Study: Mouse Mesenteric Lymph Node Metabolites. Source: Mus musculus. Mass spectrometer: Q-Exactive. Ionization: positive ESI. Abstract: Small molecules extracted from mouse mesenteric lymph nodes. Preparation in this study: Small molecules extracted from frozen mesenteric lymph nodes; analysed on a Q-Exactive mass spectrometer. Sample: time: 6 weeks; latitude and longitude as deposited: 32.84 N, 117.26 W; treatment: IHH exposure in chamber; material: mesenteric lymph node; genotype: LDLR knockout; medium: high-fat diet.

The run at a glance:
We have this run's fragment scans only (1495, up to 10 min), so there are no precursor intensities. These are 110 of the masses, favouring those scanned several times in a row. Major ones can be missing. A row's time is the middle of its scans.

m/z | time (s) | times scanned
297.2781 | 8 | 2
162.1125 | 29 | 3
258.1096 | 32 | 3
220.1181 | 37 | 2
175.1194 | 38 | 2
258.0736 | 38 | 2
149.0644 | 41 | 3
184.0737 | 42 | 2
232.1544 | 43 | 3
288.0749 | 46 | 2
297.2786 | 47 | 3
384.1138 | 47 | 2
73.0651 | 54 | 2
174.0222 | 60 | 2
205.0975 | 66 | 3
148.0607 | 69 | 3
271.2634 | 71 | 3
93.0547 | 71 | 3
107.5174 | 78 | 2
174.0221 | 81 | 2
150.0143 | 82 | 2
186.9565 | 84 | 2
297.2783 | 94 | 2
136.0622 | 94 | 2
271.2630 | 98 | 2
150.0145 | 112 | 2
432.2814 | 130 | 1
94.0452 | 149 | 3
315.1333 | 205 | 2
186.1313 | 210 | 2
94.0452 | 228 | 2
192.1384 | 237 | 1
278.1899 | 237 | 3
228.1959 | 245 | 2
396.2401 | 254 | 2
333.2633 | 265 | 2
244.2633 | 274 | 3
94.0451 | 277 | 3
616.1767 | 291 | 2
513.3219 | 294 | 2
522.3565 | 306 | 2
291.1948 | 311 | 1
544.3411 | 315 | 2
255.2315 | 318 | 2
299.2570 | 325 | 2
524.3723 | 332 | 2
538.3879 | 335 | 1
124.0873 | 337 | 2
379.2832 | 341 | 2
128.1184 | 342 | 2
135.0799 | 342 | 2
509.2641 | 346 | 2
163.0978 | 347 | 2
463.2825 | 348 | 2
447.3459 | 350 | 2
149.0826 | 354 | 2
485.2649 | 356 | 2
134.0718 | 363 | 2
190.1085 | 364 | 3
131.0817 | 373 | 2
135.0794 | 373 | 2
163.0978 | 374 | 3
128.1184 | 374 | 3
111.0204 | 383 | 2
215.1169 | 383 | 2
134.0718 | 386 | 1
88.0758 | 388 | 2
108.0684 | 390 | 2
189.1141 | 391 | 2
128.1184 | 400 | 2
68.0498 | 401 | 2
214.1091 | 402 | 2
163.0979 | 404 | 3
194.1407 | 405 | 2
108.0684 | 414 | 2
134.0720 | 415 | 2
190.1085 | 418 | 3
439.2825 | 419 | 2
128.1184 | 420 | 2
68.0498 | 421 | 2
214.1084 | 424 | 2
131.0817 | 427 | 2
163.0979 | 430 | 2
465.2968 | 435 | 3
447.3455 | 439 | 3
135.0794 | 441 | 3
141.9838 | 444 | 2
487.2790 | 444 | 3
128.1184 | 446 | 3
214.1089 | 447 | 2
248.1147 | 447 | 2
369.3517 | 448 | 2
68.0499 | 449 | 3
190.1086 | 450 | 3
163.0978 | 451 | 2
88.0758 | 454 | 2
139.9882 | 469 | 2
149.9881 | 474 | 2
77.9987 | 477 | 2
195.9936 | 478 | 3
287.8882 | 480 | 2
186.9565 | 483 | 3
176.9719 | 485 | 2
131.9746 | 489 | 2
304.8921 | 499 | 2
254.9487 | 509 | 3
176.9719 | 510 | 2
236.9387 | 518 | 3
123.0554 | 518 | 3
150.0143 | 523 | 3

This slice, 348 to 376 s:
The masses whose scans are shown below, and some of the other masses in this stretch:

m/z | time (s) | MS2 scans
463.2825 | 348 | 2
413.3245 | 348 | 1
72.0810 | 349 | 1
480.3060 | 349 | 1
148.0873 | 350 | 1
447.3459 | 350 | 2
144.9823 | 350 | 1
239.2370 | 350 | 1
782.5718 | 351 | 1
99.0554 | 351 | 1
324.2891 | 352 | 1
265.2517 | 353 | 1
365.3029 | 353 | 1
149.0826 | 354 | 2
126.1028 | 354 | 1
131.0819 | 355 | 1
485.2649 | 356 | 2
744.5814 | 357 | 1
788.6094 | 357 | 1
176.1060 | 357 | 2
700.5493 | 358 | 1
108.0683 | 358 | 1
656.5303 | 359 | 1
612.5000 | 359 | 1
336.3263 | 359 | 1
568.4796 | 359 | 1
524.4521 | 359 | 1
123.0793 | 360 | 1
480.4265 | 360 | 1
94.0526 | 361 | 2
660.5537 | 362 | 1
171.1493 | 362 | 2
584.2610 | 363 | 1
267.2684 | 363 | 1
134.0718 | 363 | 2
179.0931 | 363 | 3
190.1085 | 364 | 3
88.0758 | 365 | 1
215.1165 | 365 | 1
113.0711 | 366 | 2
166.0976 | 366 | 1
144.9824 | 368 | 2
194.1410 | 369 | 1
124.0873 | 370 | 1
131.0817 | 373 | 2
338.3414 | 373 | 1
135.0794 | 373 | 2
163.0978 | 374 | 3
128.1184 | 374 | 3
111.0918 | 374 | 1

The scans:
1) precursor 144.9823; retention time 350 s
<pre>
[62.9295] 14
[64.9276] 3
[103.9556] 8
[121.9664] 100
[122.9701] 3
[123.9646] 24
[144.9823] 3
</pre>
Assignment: Reads as inorganic or metal-containing ion.

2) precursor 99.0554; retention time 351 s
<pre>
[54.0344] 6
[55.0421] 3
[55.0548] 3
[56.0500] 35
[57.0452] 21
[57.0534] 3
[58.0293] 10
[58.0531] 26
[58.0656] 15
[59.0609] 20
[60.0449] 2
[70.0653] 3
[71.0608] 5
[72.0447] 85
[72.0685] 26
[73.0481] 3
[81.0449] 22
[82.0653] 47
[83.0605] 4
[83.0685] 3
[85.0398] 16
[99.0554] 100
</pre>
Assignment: Likely formula C4H6N2O ([M+H]+, ion C4H7N2O+).

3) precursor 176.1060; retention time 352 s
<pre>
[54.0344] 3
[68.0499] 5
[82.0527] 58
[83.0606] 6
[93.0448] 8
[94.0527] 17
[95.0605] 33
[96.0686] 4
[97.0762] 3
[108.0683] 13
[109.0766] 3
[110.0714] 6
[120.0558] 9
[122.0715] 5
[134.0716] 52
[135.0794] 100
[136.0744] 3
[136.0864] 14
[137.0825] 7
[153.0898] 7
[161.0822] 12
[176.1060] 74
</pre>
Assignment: Tentative composition C11H14NO+. This spectrum alone may not be enough to confirm it.

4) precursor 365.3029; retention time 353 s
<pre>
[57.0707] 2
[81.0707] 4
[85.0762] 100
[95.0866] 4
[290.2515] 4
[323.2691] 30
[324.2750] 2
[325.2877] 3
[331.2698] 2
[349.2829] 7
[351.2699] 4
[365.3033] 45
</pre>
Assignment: Tentative composition C23H41O3+. This spectrum alone may not be enough to confirm it. Some main peaks are unassigned, so the spectrum may be mixed.

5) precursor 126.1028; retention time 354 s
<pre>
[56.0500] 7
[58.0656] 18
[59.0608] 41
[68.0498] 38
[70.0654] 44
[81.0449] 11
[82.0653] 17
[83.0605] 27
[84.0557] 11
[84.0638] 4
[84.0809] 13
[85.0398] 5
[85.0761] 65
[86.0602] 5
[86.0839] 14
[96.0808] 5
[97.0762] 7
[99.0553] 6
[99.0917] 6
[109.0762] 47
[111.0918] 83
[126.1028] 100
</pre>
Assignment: The ion is C6H12N3+.

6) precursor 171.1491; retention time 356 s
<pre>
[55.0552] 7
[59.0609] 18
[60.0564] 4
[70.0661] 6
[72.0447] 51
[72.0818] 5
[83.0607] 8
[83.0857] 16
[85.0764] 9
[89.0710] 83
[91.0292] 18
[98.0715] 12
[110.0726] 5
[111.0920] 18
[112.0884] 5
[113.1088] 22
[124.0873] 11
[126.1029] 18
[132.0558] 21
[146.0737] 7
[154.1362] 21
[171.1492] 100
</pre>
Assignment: [M+H]+ of C9H18N2O; best candidate, uncertain: 3-Cyclohexyl-1,1-dimethylurea, CN(C)C(=O)NC1CCCCC1.
Structure candidates for C9H18N2O [M+H]+, most likely first: 0.64 3-Cyclohexyl-1,1-dimethylurea, CN(C)C(=O)NC1CCCCC1 | 0.36 none of these

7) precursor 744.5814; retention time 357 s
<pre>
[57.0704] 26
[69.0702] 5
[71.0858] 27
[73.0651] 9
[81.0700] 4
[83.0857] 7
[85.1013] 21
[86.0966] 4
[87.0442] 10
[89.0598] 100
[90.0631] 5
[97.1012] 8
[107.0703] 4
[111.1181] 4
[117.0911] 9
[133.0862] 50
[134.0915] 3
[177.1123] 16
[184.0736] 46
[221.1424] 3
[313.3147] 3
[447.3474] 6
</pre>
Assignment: Fragments with one fitting formula: 89.0598 C4H9O2+, 87.0442 C4H7O2+, 85.1013 C6H13+, 71.0858 C5H11+, 57.0704 C4H9+. Commonly read as 89.0598 (polyethylene glycol unit), though other structures fit.

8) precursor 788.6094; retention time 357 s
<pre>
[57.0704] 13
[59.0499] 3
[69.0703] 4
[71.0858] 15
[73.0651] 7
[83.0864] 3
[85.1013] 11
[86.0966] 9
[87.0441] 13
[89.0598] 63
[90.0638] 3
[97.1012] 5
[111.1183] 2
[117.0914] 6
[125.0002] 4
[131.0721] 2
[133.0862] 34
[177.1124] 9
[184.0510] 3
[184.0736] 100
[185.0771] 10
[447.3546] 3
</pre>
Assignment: Fragments with one fitting formula: 89.0598 C4H9O2+, 87.0441 C4H7O2+, 85.1013 C6H13+, 71.0858 C5H11+, 57.0704 C4H9+. Commonly read as 89.0598 (polyethylene glycol unit), though other structures fit.

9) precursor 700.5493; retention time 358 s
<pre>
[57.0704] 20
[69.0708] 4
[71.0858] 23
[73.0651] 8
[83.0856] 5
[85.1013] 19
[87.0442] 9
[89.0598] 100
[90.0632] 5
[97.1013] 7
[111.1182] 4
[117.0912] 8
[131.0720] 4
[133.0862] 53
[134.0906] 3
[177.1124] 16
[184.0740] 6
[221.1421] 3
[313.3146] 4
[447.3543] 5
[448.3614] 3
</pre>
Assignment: Fragments with one fitting formula: 89.0598 C4H9O2+, 87.0442 C4H7O2+, 85.1013 C6H13+, 71.0858 C5H11+, 57.0704 C4H9+. Commonly read as 89.0598 (polyethylene glycol unit), though other structures fit.

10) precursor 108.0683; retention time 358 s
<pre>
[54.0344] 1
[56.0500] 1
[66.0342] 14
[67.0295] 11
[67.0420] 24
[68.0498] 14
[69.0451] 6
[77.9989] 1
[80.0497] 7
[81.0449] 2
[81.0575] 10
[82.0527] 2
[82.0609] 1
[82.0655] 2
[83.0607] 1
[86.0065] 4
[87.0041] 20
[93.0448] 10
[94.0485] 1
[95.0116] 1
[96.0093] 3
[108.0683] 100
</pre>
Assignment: Mass differences fit HCN to 81.0575. Fragments with one fitting formula: 93.0448 C5H5N2+, 80.0497 C5H6N+, 68.0498 C4H6N+, 67.0295 C3H3N2+, 66.0342 C4H4N+.

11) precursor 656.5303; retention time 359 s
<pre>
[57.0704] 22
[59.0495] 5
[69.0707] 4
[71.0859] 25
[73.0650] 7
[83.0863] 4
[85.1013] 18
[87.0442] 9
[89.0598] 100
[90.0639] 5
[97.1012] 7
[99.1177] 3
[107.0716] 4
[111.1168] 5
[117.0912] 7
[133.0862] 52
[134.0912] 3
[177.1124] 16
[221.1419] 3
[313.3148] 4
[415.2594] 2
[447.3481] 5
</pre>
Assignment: Likely CCCCCCCCCCCCCCCCOCCOCCOCCOCCOCCOCCOCCOCCOCCO or a close isomer (C34H70O10, [M+NH4]+).

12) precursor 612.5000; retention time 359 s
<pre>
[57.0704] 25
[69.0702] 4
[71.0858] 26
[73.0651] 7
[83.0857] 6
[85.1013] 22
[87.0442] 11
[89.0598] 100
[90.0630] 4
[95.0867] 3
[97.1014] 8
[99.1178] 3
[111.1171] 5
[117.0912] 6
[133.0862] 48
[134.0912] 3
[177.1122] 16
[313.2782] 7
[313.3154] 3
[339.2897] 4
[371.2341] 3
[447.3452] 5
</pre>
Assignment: [M+NH4]+ of C32H66O9; a weak lead is CCCCCCCCCCCCOCCOCCOCCOCCOCCOCCOCCOCCOCCCC or something close to it.

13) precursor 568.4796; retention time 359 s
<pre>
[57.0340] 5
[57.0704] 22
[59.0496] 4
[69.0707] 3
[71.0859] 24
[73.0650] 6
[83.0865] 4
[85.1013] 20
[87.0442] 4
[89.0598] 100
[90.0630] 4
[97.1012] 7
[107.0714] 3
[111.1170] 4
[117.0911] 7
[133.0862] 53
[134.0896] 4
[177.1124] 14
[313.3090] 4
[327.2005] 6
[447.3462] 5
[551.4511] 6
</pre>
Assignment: [M+NH4]+ of C30H62O8; a weak lead is CCCCCCCCCCCCCCCCOCCOCCOCCOCCOCCOCCOCCO or something close to it.

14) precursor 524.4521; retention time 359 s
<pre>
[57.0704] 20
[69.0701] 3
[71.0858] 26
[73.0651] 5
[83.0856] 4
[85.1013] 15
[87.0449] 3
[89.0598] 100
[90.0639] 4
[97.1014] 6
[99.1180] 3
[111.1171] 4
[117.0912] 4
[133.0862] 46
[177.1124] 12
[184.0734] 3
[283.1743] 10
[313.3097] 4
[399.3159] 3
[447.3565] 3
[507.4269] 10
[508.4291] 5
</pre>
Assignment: [M+NH4]+ of C28H58O7; a weak lead is CCCCCCCCCCCCCCCCOCCOCCOCCOCCOCCOCCO or something close to it.

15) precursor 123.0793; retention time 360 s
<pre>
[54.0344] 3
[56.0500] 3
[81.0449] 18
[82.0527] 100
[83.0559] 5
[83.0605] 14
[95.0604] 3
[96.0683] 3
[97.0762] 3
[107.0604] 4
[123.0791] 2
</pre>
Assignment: Fragments with one fitting formula: 83.0605 C4H7N2+, 81.0449 C4H5N2+.

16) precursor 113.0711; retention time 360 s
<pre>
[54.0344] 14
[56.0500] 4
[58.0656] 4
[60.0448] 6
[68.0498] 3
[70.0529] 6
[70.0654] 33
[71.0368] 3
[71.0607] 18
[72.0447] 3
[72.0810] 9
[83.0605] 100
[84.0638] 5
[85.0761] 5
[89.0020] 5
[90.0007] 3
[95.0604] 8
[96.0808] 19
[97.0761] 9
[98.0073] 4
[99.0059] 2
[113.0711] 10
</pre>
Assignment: Likely formula C5H8N2O ([M+H]+, ion C5H9N2O+).

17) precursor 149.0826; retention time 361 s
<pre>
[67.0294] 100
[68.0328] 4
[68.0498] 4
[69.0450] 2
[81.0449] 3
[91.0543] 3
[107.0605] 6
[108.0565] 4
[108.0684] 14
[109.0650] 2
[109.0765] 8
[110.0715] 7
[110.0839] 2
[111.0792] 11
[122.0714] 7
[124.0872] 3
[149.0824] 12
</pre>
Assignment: Likely formula C7H8N4 ([M+H]+, ion C7H9N4+).
Structure candidates for C7H8N4 [M+H]+, most likely first: 0.22 (2,6-dimethylpyrimidin-4-yl)cyanamide, Cc1cc(NC#N)nc(C)n1 | 0.14 (4,6-Dimethylpyrimidin-2-yl)cyanamide, Cc1cc(C)nc(NC#N)n1 | 0.10 5,7-dimethyl-[1,2,4]triazolo[1,5-a]pyrimidine, Cc1cc(C)n2ncnc2n1 | 0.54 none of these

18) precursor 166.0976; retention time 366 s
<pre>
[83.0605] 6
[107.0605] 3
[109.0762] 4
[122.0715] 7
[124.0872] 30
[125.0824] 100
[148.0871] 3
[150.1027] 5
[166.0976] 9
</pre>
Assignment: Tentative composition C8H12N3O+. This spectrum alone may not be enough to confirm it.

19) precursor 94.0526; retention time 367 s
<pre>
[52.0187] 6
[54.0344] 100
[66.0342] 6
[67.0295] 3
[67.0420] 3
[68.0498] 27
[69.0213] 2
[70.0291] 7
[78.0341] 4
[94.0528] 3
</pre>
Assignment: Fragments with one fitting formula: 66.0342 C4H4N+, 54.0344 C3H4N+, 52.0187 C3H2N+.

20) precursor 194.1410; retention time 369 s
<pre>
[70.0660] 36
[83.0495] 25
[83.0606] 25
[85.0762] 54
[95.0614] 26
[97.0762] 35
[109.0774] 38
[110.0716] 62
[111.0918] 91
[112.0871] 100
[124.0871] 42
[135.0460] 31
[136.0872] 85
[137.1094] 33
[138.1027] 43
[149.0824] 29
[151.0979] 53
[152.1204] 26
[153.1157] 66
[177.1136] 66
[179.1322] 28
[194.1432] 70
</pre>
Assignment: Mass differences fit NH3 to 177.1136, C2H7N to 149.0824. Fragments with one fitting formula: 111.0918 C6H11N2+, 97.0762 C5H9N2+, 95.0614 C5H7N2+, 85.0762 C4H9N2+, 83.0606 C4H7N2+.

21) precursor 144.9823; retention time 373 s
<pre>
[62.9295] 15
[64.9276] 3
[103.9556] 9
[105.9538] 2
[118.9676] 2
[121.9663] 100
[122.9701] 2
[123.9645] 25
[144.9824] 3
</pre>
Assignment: Reads as inorganic or metal-containing ion.

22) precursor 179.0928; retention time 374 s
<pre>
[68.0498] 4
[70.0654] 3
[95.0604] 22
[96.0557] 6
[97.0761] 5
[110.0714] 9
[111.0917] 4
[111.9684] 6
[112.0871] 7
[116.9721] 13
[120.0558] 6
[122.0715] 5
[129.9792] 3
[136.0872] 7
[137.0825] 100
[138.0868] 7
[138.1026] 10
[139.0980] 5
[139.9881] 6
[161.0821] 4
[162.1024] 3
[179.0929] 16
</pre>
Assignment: Likely formula C8H10N4O ([M+H]+, ion C8H11N4O+).

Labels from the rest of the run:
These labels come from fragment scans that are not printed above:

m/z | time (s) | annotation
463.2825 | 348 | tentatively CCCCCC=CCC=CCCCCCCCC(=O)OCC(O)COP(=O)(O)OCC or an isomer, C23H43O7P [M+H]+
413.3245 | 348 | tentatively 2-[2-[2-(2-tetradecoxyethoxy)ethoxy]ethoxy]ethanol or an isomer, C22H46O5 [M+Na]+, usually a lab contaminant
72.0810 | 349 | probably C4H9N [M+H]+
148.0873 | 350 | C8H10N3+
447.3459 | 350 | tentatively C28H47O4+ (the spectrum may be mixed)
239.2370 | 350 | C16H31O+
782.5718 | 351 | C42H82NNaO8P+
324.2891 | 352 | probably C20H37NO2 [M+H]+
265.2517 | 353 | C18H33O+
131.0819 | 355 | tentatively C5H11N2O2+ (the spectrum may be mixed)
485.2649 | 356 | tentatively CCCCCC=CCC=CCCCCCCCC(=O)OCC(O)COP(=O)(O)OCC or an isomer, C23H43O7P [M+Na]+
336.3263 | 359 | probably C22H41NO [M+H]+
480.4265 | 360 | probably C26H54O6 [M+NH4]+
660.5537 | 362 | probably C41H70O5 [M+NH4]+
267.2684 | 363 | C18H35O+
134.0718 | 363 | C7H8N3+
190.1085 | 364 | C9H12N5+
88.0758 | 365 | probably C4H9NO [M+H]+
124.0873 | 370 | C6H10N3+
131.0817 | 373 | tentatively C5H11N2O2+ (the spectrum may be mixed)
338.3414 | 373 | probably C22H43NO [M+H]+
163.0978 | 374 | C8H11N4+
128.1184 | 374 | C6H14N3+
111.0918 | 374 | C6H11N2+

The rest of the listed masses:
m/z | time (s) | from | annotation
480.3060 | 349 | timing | probably [M+NH4]+ of the molecule that gives 463.2825 (tentatively CCCCCC=CCC=CCCCCCCCC(=O)OCC(O)COP(=O)(O)OCC or an isomer)
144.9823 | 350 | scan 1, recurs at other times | probably an inorganic or metal-containing ion (perhaps background, or a peak's tail)
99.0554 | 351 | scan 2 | probably C4H6N2O [M+H]+
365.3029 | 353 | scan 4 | tentatively C23H41O3+ (the spectrum may be mixed)
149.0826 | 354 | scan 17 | probably C7H8N4 [M+H]+
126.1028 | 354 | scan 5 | C6H12N3+
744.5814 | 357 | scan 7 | not assigned
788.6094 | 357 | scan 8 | not assigned
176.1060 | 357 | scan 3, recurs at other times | tentatively C11H14NO+ (perhaps background, or a peak's tail)
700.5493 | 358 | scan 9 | not assigned
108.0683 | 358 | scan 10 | not assigned
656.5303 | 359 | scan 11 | likely CCCCCCCCCCCCCCCCOCCOCCOCCOCCOCCOCCOCCOCCOCCO or an isomer, C34H70O10 [M+NH4]+, usually a lab contaminant
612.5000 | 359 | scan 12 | tentatively CCCCCCCCCCCCOCCOCCOCCOCCOCCOCCOCCOCCOCCCC or an isomer, C32H66O9 [M+NH4]+, usually a lab contaminant
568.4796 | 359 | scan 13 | tentatively CCCCCCCCCCCCCCCCOCCOCCOCCOCCOCCOCCOCCO or an isomer, C30H62O8 [M+NH4]+, usually a lab contaminant
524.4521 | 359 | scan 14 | tentatively CCCCCCCCCCCCCCCCOCCOCCOCCOCCOCCOCCO or an isomer, C28H58O7 [M+NH4]+, usually a lab contaminant
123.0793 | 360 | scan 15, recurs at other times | not assigned (perhaps background, or a peak's tail)
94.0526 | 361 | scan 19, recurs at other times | not assigned (perhaps background, or a peak's tail)
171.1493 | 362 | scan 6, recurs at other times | tentatively 3-Cyclohexyl-1,1-dimethylurea, C9H18N2O [M+H]+ (perhaps background, or a peak's tail)
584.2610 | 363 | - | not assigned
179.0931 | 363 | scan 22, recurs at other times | probably C8H10N4O [M+H]+ (perhaps background, or a peak's tail)
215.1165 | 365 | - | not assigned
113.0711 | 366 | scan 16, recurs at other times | probably C5H8N2O [M+H]+ (perhaps background, or a peak's tail)
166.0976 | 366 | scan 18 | tentatively C8H12N3O+
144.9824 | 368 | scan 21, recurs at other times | probably an inorganic or metal-containing ion (perhaps background, or a peak's tail)
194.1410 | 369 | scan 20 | not assigned
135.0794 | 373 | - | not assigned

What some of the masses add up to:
- At 348 s, 2 masses probably come from one molecule, tentatively CCCCCC=CCC=CCCCCCCCC(=O)OCC(O)COP(=O)(O)OCC or an isomer (C23H43O7P): 463.2825 [M+H]+ and 480.3060 [M+NH4]+.